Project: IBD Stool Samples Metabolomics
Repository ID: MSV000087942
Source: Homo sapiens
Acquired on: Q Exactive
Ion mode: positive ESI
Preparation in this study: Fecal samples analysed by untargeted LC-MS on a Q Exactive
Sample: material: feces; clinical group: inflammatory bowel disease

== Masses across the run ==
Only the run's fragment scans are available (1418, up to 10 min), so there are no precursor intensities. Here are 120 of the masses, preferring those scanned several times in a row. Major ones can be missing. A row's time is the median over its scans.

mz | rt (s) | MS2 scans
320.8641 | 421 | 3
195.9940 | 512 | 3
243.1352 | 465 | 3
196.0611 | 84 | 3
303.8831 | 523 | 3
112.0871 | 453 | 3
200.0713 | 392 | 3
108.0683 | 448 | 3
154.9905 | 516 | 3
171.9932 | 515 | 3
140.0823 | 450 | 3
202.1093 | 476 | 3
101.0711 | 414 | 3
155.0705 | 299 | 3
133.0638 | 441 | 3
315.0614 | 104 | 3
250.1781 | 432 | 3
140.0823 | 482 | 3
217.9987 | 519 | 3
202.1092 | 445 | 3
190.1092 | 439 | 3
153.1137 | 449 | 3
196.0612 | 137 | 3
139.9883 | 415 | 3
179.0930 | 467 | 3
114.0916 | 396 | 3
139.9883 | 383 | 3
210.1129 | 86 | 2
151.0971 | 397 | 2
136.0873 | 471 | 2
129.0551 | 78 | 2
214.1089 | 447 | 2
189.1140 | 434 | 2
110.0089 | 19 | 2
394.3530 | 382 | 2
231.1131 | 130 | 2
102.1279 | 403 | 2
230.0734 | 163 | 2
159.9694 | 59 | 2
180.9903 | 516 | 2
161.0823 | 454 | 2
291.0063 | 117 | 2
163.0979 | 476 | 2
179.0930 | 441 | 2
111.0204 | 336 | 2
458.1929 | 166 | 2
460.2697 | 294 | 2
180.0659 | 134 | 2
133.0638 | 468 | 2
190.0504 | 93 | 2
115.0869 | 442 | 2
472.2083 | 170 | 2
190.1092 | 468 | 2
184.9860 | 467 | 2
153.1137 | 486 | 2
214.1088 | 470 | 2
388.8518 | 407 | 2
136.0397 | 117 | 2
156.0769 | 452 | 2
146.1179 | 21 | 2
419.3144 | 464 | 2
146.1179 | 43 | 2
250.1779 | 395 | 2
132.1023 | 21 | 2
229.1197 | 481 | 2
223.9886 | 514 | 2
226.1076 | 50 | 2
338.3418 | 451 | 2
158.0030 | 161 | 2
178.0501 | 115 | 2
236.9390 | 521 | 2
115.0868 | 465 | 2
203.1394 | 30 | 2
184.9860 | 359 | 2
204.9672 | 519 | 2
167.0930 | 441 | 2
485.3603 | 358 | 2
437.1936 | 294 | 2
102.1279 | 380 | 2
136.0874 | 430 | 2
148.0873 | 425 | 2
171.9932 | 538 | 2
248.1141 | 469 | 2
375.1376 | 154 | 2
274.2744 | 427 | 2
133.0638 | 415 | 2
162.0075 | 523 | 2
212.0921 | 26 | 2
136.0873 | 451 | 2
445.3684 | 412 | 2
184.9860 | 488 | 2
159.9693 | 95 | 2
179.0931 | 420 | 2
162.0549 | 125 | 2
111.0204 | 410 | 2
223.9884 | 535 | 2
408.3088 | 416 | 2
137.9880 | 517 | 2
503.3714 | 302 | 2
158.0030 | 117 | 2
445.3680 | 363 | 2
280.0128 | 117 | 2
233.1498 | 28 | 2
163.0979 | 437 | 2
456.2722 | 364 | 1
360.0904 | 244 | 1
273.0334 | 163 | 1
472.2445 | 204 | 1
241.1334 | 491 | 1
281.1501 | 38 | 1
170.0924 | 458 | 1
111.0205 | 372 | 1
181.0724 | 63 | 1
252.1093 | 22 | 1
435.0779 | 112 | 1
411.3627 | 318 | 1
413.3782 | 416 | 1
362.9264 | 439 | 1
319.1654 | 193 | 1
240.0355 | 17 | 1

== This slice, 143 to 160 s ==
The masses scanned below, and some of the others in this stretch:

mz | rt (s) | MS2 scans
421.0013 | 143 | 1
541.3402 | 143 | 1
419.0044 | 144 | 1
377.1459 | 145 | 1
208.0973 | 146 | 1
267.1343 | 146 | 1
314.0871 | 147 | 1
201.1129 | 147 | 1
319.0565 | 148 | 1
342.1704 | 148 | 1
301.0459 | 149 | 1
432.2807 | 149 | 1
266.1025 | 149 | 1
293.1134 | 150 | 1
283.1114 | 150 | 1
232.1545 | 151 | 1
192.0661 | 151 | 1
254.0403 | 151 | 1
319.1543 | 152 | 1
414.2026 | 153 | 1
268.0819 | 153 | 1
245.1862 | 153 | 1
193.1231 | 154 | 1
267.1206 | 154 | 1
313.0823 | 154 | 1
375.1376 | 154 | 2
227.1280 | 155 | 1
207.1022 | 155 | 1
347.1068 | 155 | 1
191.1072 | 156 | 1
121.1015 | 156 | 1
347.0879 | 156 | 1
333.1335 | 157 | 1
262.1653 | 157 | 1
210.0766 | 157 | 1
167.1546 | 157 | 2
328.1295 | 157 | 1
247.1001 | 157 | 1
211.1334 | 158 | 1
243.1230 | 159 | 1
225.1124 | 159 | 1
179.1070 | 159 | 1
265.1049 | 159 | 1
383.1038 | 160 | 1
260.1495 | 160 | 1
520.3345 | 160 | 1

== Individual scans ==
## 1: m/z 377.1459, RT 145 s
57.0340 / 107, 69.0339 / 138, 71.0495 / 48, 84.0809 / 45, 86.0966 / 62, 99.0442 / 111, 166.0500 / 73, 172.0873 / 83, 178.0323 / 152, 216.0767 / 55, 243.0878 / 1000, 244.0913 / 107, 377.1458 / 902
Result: Tentative: Riboflavin (C17H20N4O6, [M+H]+), Cc1cc2nc3c(=O)[nH]c(=O)nc-3n(CC(O)C(O)C(O)CO)c2cc1C, or a close isomer. Compound class: Pteridines and derivatives.
Peaks: m/z 377.1458 precursor; m/z 216.0767 C11H10N3O2+; m/z 172.0873 C10H10N3+; m/z 99.0442 C5H7O2+; m/z 71.0495 C4H7O+; m/z 69.0339 C4H5O+; m/z 57.0340 C3H5O+

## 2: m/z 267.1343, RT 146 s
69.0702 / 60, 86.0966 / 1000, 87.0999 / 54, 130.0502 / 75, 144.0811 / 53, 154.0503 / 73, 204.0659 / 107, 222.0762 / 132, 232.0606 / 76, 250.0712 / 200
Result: Ion C13H19N2O4+, likely [M+H]+ of C13H18N2O4; structure open. Class: Carboxylic acids and derivatives.
Peaks: m/z 222.0762 C11H12NO4+ loss of C2H7N; m/z 204.0659 C11H10NO3+; m/z 154.0503 C7H8NO3+; m/z 144.0811 C10H10N+; m/z 130.0502 C5H8NO3+; m/z 86.0966 C5H12N+; m/z 69.0702 C5H9+
Possible structures for C13H18N2O4 [M+H]+ (probability): CCC(C)C(N)C(=O)Nc1ccc(O)c(C(=O)O)c1 (0.10); CCC(C)C(N)C(=O)Nc1cc(C(=O)O)ccc1O (0.04); CC(C)CC(N)C(=O)Nc1ccc(O)c(C(=O)O)c1 (0.04); none of these (0.82)

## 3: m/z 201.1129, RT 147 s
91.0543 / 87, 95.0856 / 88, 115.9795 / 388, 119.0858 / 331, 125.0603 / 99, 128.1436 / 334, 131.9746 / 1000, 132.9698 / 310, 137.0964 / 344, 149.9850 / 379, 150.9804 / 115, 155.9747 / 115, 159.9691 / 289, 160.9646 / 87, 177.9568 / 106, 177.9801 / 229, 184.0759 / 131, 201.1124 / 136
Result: Ion formula probably C10H17O4+. This spectrum alone may not be enough to confirm it. Much of the strong signal is not assigned to this ion.

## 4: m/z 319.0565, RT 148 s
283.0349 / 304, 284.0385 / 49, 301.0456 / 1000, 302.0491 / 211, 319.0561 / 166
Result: Ion C14H11N2O7+, likely [M+H]+ of C14H10N2O7; structure open.
Peaks: m/z 319.0561 precursor; m/z 301.0456 C14H9N2O6+ loss of H2O
Possible structures for C14H10N2O7 [M+H]+ (probability): O=C(O)c1cc(N=Nc2cc(C(=O)O)c(O)cc2O)ccc1O (in silico) (0.06); O=C(O)c1cc(N=Nc2ccc(O)c(C(=O)O)c2O)ccc1O (in silico) (0.03); Nc1c(O)cc(N=C2C(=O)C=CC=C2C(=O)O)c(O)c1C(=O)O (0.03); none of these (0.88)

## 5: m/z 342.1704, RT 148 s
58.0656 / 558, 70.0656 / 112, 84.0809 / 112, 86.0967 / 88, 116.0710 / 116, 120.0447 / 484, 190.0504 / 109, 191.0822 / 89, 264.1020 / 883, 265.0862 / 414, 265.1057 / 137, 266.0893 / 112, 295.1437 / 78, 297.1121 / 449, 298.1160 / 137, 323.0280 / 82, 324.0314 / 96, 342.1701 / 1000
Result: The ion is C20H24NO4+. Class: Aporphines.
Peaks: m/z 342.1701 precursor; m/z 297.1121 C18H17O4+ loss of C2H7N; m/z 265.0862 C17H13O3+; m/z 264.1020 C17H14NO2+; m/z 190.0504 C10H8NO3+; m/z 120.0447 C7H6NO+; m/z 116.0710 C5H10NO2+; m/z 86.0967 C5H12N+; m/z 84.0809 C5H10N+; m/z 70.0656 C4H8N+; m/z 58.0656 C3H8N+

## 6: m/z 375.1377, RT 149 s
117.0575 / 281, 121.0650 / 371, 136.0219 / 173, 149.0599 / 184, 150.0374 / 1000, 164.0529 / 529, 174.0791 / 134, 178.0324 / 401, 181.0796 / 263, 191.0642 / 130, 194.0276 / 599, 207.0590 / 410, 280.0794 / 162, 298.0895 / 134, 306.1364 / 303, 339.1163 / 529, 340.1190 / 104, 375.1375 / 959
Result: Ion C19H23N2O4S+, likely [M+H]+ of C19H22N2O4S; structure open.
Peaks: m/z 375.1375 precursor; m/z 339.1163 C19H19N2O2S+ loss of 2 H2O; m/z 306.1364 C19H18N2O2+•; m/z 298.0895 C17H16NO2S+ loss of C2H7NO2; m/z 280.0794 C17H14NOS+; m/z 207.0590 C10H11N2OS+; m/z 194.0276 C9H8NO2S+; m/z 191.0642 C10H11N2S+; m/z 181.0796 C9H13N2S+; m/z 178.0324 C9H8NOS+; m/z 174.0791 C10H10N2O+•; m/z 164.0529 C9H10NS+; m/z 150.0374 C8H8NS+; m/z 149.0599 C9H9O2+; m/z 136.0219 C7H6NS+; m/z 121.0650 C8H9O+; m/z 117.0575 C8H7N+•
Possible structures for C19H22N2O4S [M+H]+ (probability): CNCCN1C(=O)C(O)C(c2ccc(OC)cc2)S(=O)c2ccccc21 (in silico) (0.07); CNCCN1C(=O)C(O)C(O)(c2ccc(OC)cc2)Sc2ccccc21 (in silico) (0.03); none of these (0.90)

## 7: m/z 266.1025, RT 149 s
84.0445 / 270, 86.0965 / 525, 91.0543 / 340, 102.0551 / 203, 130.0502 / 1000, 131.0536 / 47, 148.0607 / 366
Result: [M+H]+ of N-Phenylacetylglutamic acid (C13H15NO5); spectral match. c1ccccc1CC(=O)NC(CCC(=O)O)C(=O)O. Belongs to Organic acids and derivatives > Carboxylic acids and derivatives.
Peaks: m/z 148.0607 C5H10NO4+ from *NC(CCC(=O)O)C(=O)O; m/z 130.0502 C5H8NO3+; m/z 102.0551 C4H8NO2+; m/z 91.0543 C7H7+ benzyl/tropylium; m/z 84.0445 C4H6NO+

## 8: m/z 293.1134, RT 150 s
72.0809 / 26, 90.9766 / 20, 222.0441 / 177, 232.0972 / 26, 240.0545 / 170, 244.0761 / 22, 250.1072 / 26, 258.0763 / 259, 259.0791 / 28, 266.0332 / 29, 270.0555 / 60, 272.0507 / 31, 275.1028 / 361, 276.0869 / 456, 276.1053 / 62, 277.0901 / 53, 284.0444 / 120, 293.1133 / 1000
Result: The ion is C14H17N2O5+.
Peaks: m/z 293.1133 precursor; m/z 276.0869 C14H14NO5+ loss of NH3; m/z 275.1028 C14H15N2O4+ loss of H2O; m/z 258.0763 C14H12NO4+ loss of H2O + NH3; m/z 250.1072 C13H16NO4+ loss of HNCO; m/z 232.0972 C13H14NO3+ loss of CH3NO2; m/z 72.0809 C4H10N+

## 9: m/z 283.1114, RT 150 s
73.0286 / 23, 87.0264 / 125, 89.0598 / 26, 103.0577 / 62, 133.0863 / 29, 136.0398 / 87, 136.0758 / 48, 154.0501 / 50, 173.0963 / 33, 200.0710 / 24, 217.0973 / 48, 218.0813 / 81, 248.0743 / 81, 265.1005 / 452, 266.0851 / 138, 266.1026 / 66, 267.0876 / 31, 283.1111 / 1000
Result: Ion C13H19N2O3S+, likely [M+H]+ of C13H18N2O3S; structure open. Class: Benzene and substituted derivatives.
Peaks: m/z 283.1111 precursor; m/z 266.0851 C13H16NO3S+ loss of NH3; m/z 265.1005 C13H17N2O2S+ loss of H2O; m/z 248.0743 C13H14NO2S+ loss of H2O + NH3; m/z 218.0813 C12H12NO3+; m/z 217.0973 C12H13N2O2+; m/z 200.0710 C12H10NO2+; m/z 173.0963 C12H13O+; m/z 154.0501 C7H8NO3+; m/z 136.0758 C8H10NO+; m/z 136.0398 C7H6NO2+; m/z 103.0577 C5H11S+; m/z 87.0264 C4H7S+; m/z 73.0286 C3H5O2+

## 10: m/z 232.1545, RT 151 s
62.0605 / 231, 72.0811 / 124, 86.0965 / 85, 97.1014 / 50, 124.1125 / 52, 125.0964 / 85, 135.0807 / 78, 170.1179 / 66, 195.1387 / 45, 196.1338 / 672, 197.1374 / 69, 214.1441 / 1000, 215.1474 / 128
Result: The ion is C11H22NO4+.
Peaks: m/z 214.1441 C11H20NO3+ loss of H2O; m/z 196.1338 C11H18NO2+ loss of 2 H2O; m/z 170.1179 C9H16NO2+ loss of C2H6O2; m/z 135.0807 C9H11O+; m/z 125.0964 C8H13O+; m/z 124.1125 C8H14N+; m/z 97.1014 C7H13+; m/z 86.0965 C5H12N+; m/z 72.0811 C4H10N+; m/z 62.0605 C2H8NO+

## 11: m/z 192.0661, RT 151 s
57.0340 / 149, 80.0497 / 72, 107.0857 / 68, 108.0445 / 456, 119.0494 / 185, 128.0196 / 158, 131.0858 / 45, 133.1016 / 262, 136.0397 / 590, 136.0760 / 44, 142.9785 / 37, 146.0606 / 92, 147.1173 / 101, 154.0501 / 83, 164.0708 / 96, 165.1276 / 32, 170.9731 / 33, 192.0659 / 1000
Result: The ion is C10H10NO3+.
Peaks: m/z 192.0659 precursor; m/z 164.0708 C9H10NO2+ loss of CO; m/z 154.0501 C7H8NO3+ loss of C3H2; m/z 146.0606 C9H8NO+ loss of CH2O2; m/z 136.0760 C8H10NO+ loss of C2O2; m/z 136.0397 C7H6NO2+ loss of C3H4O; m/z 119.0494 C8H7O+ loss of C2H3NO2; m/z 108.0445 C6H6NO+ loss of C4H4O2; m/z 80.0497 C5H6N+; m/z 57.0340 C3H5O+
Possible structures for C10H11NO4 [M+H-H2O]+ (probability): 2-hydroxy-5-(propanoylamino)benzoic acid, CCC(=O)Nc1ccc(O)c(C(=O)O)c1 (0.35); none of these (0.65)

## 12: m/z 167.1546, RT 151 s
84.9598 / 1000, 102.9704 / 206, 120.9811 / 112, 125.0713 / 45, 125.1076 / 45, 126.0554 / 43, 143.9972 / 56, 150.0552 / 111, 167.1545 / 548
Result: Ion formula probably C10H19N2+. May be an in-source fragment. Much of the strong signal is not assigned to this ion.

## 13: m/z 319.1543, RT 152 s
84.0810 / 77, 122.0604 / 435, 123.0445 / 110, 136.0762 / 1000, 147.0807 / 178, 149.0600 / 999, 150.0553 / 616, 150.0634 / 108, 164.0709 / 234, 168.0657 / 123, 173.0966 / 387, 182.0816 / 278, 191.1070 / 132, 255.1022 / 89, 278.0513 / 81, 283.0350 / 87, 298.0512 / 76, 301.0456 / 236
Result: Ion C18H23O5+, likely [M+H]+ of C18H22O5; structure open. Much of the strong signal is not assigned to this ion.

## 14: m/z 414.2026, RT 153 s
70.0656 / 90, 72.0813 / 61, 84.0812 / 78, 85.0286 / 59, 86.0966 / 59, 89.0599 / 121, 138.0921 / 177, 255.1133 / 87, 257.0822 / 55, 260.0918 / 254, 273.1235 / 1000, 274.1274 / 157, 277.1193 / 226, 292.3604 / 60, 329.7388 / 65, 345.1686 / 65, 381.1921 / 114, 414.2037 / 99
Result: Ion formula probably C22H28N3O5+. This ion alone may not settle the call.
Peaks: m/z 414.2037 precursor; m/z 277.1193 C14H17N2O4+; m/z 273.1235 C15H17N2O3+; m/z 260.0918 C14H14NO4+; m/z 257.0822 C15H13O4+; m/z 255.1133 C15H15N2O2+; m/z 138.0921 C8H12NO+; m/z 86.0966 C5H12N+; m/z 85.0286 C4H5O2+; m/z 84.0812 C5H10N+; m/z 72.0813 C4H10N+; m/z 70.0656 C4H8N+

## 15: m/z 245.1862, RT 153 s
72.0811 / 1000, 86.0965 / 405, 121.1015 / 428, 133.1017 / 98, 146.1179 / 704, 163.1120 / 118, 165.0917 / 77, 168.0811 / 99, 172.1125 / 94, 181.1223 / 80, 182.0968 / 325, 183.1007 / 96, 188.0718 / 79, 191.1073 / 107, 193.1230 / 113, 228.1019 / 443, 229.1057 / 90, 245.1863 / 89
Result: Ion C12H25N2O3+, likely [M+H]+ of C12H24N2O3; structure open. Class: Carboxylic acids and derivatives. This scan alone may not settle the call.
Peaks: m/z 245.1863 precursor; m/z 181.1223 C11H17O2+; m/z 163.1120 C11H15O+; m/z 146.1179 C7H16NO2+ loss of C5H9NO; m/z 133.1017 C10H13+; m/z 121.1015 C9H13+; m/z 86.0965 C5H12N+; m/z 72.0811 C4H10N+

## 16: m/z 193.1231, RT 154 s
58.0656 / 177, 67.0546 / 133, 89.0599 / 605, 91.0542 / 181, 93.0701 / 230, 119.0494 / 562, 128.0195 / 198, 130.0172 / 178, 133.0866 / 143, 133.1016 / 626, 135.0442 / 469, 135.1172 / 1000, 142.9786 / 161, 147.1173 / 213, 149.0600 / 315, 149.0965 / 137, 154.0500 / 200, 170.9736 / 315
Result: The ion is C12H17O2+.
Peaks: m/z 149.0965 C10H13O+ loss of C2H4O; m/z 149.0600 C9H9O2+ loss of C3H8; m/z 147.1173 C11H15+ loss of CH2O2; m/z 135.1172 C10H15+ loss of C2H2O2; m/z 135.0442 C8H7O2+ loss of C4H10; m/z 133.1016 C10H13+ loss of C2H4O2; m/z 119.0494 C8H7O+ loss of C4H10O; m/z 93.0701 C7H9+; m/z 91.0542 C7H7+; m/z 67.0546 C5H7+

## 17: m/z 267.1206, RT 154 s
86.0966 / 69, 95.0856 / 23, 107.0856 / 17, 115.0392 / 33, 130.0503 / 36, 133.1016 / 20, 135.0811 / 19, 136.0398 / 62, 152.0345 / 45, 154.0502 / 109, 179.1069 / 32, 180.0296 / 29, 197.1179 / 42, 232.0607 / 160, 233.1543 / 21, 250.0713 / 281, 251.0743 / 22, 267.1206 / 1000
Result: Fragments with one fitting formula: 130.0503 C5H8NO3+, 115.0392 C5H7O3+, 107.0856 C8H11+, 95.0856 C7H11+, 86.0966 C5H12N+. Possible markers: 86.0966 (leucine or isoleucine immonium).

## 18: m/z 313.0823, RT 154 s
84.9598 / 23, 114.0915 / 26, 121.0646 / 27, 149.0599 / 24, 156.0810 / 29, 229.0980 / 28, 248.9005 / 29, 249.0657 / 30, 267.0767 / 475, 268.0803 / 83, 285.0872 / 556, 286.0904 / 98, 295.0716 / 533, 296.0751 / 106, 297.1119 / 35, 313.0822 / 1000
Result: Ion C16H13N2O5+, likely [M+H]+ of C16H12N2O5; structure open.
Peaks: m/z 313.0822 precursor; m/z 295.0716 C16H11N2O4+ loss of H2O; m/z 285.0872 C15H13N2O4+ loss of CO; m/z 267.0767 C15H11N2O3+ loss of CH2O2; m/z 249.0657 C15H9N2O2+ loss of CH2O2 + H2O; m/z 229.0980 C13H13N2O2+ loss of C3O3; m/z 156.0810 C11H10N+; m/z 149.0599 C9H9O2+; m/z 121.0646 C8H9O+

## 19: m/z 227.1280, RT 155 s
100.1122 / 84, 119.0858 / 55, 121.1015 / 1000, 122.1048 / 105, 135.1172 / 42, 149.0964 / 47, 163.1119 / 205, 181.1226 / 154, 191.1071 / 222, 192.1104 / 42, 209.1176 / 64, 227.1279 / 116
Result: The ion is C12H19O4+.
Peaks: m/z 227.1279 precursor; m/z 209.1176 C12H17O3+ loss of H2O; m/z 191.1071 C12H15O2+ loss of 2 H2O; m/z 181.1226 C11H17O2+ loss of CH2O2; m/z 163.1119 C11H15O+ loss of CH2O2 + H2O; m/z 149.0964 C10H13O+ loss of C2H6O3; m/z 135.1172 C10H15+ loss of C2H4O4; m/z 121.1015 C9H13+; m/z 119.0858 C9H11+

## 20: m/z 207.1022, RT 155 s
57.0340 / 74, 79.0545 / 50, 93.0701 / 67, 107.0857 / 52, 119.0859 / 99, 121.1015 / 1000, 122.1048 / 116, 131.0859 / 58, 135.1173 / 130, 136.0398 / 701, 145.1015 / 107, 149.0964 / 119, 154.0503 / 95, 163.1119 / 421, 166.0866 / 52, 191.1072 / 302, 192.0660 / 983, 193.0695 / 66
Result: Ion formula probably C12H15O3+.

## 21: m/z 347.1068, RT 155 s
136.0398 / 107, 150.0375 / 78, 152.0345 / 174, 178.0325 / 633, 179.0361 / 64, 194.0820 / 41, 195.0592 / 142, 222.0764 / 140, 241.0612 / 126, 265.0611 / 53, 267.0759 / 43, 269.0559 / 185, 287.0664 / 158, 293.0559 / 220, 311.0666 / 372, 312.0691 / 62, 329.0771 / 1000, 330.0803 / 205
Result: Reads as calcium adduct ion (CaC11H23N4O4S+).

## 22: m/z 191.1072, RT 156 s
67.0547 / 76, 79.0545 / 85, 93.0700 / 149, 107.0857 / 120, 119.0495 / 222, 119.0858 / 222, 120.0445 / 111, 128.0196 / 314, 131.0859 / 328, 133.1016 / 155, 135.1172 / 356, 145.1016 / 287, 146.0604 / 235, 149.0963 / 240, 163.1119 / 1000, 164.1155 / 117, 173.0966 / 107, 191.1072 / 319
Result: The ion is C12H15O2+.
Peaks: m/z 191.1072 precursor; m/z 173.0966 C12H13O+ loss of H2O; m/z 163.1119 C11H15O+ loss of CO; m/z 149.0963 C10H13O+ loss of C2H2O; m/z 145.1016 C11H13+ loss of CH2O2; m/z 135.1172 C10H15+ loss of C2O2; m/z 133.1016 C10H13+ loss of C2H2O2; m/z 131.0859 C10H11+ loss of C2H4O2; m/z 119.0858 C9H11+ loss of C3H4O2; m/z 119.0495 C8H7O+ loss of C4H8O; m/z 107.0857 C8H11+ loss of C4H4O2; m/z 93.0700 C7H9+ loss of C5H6O2; m/z 79.0545 C6H7+; m/z 67.0547 C5H7+

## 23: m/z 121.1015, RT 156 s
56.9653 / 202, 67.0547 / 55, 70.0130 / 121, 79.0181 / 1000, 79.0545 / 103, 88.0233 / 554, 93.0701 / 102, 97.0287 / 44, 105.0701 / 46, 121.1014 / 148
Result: The ion is C9H13+. May be an in-source fragment. Much of the strong signal is not assigned to this ion.

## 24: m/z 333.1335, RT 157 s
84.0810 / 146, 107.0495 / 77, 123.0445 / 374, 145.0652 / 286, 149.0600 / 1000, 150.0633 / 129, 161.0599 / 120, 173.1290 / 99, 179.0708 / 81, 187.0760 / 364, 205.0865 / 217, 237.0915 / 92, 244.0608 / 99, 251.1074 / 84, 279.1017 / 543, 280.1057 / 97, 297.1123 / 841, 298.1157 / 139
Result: Mass differences fit 2 H2O to 297.1123, 3 H2O to 279.1017, C6H10O4 to 187.0760. Fragments with one fitting formula: 173.1290 C8H17N2O2+, 123.0445 C7H7O2+, 107.0495 C7H7O+, 84.0810 C5H10N+.

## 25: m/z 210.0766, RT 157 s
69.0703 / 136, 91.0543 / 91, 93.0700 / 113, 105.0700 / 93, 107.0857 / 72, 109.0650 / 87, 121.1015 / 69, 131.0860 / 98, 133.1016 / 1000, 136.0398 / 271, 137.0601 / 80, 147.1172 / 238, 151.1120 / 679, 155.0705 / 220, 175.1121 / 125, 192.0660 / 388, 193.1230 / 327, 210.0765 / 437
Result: The ion is C10H12NO4+. This scan alone may not settle the call. Much of the strong signal is not assigned to this ion.

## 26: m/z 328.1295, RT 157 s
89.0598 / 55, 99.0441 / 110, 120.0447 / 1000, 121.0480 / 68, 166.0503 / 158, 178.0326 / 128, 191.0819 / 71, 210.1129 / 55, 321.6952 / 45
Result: Ion C17H18N3O4+, likely [M+H]+ of C17H17N3O4; structure open.
Peaks: m/z 191.0819 C10H11N2O2+; m/z 166.0503 C8H8NO3+; m/z 120.0447 C7H6NO+; m/z 99.0441 C5H7O2+

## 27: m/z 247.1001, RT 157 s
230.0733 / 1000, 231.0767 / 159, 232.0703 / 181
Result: Ion C14H16ClN2+, likely [M+H]+ of C14H15ClN2; structure open.
Peaks: m/z 230.0733 C14H13ClN+ loss of NH3
Possible structures for C14H15ClN2 [M+H]+ (probability): Didesmethylchlorpheniramine, NCCC(c1ccc(Cl)cc1)c1ccccn1 (0.48); none of these (0.52)

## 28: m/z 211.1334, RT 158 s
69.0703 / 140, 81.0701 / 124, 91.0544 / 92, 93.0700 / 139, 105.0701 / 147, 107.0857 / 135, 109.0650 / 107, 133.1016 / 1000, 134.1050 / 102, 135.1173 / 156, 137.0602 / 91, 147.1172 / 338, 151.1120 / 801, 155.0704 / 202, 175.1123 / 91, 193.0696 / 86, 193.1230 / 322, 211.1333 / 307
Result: Tentative: Jasmonic acid (C12H18O3, [M+H]+), CCC=CCC1C(=O)CCC1CC(=O)O, or a close isomer. Belongs to Lipids and lipid-like molecules / Fatty Acyls.
Peaks: m/z 211.1333 precursor; m/z 193.1230 C12H17O2+ loss of H2O; m/z 175.1123 C12H15O+ loss of 2 H2O; m/z 155.0704 C8H11O3+ loss of C4H8; m/z 151.1120 C10H15O+ loss of C2H4O2; m/z 147.1172 C11H15+ loss of CH2O2 + H2O; m/z 137.0602 C8H9O2+ loss of C4H10O; m/z 133.1016 C10H13+ loss of C2H6O3; m/z 109.0650 C7H9O+; m/z 107.0857 C8H11+; m/z 105.0701 C8H9+; m/z 93.0700 C7H9+; m/z 91.0544 C7H7+; m/z 81.0701 C6H9+; m/z 69.0703 C5H9+

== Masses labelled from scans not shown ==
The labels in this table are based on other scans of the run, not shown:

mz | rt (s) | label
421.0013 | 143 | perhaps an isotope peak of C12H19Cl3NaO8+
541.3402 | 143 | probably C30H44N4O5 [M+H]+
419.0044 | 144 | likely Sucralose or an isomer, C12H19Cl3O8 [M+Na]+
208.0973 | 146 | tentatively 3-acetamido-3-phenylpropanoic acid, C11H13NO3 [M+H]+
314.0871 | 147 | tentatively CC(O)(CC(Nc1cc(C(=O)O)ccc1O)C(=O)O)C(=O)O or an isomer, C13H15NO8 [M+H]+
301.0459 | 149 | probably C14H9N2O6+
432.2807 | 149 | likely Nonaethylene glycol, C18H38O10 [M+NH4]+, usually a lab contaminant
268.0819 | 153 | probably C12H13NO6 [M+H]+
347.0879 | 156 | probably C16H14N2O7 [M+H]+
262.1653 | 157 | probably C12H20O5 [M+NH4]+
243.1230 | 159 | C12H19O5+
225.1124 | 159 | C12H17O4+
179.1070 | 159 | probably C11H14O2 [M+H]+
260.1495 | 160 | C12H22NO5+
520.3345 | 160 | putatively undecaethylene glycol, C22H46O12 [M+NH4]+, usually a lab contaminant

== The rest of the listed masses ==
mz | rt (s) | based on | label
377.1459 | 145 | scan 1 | tentatively Riboflavin or an isomer, C17H20N4O6 [M+H]+
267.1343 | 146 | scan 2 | probably C13H18N2O4 [M+H]+
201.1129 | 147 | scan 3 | tentatively C10H17O4+ (the spectrum may be mixed)
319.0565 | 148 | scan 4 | probably C14H10N2O7 [M+H]+
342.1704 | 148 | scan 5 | C20H24NO4+
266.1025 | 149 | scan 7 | putatively N-Phenylacetylglutamic acid, C13H15NO5 [M+H]+
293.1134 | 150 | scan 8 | C14H17N2O5+
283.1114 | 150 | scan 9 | probably C13H18N2O3S [M+H]+
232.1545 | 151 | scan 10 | C11H22NO4+
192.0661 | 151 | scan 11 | C10H10NO3+
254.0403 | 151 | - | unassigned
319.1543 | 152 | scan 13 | probably C18H22O5 [M+H]+ (the spectrum may be mixed)
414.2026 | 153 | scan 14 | tentatively C22H28N3O5+
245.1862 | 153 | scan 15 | probably C12H24N2O3 [M+H]+
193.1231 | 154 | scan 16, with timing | probably [M+H-H2O]+ of the molecule that gives 211.1334 (tentatively Jasmonic acid or an isomer)
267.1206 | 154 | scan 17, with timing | probably [M+Na]+ of the molecule that gives 262.1653 (C12H20O5)
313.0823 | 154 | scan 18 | probably C16H12N2O5 [M+H]+
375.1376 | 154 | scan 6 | probably C19H22N2O4S [M+H]+
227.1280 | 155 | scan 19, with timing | probably [M+H-H2O]+ of the molecule that gives 262.1653 (C12H20O5)
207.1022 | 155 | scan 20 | tentatively C12H15O3+
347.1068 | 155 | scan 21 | probably a calcium adduct ion
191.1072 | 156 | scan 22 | C12H15O2+
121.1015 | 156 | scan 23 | probably C9H13+ (the spectrum may be mixed)
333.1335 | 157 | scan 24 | unassigned
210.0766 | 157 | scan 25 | probably C10H12NO4+ (the spectrum may be mixed)
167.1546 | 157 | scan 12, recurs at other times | tentatively C10H19N2+ (the spectrum may be mixed) (perhaps background, or a peak's tail)
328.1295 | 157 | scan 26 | probably C17H17N3O4 [M+H]+
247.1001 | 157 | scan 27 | probably C14H15ClN2 [M+H]+
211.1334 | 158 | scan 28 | tentatively Jasmonic acid or an isomer, C12H18O3 [M+H]+
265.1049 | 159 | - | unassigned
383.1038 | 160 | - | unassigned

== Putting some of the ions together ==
- At 157 s, 3 masses probably come from one molecule, C12H20O5: 262.1653 [M+NH4]+, 267.1206 [M+Na]+ and 227.1280 [M+H-H2O]+.
- At 158 s, 2 masses probably come from one molecule, tentatively Jasmonic acid or an isomer (C12H18O3): 211.1334 [M+H]+ and 193.1231 [M+H-H2O]+.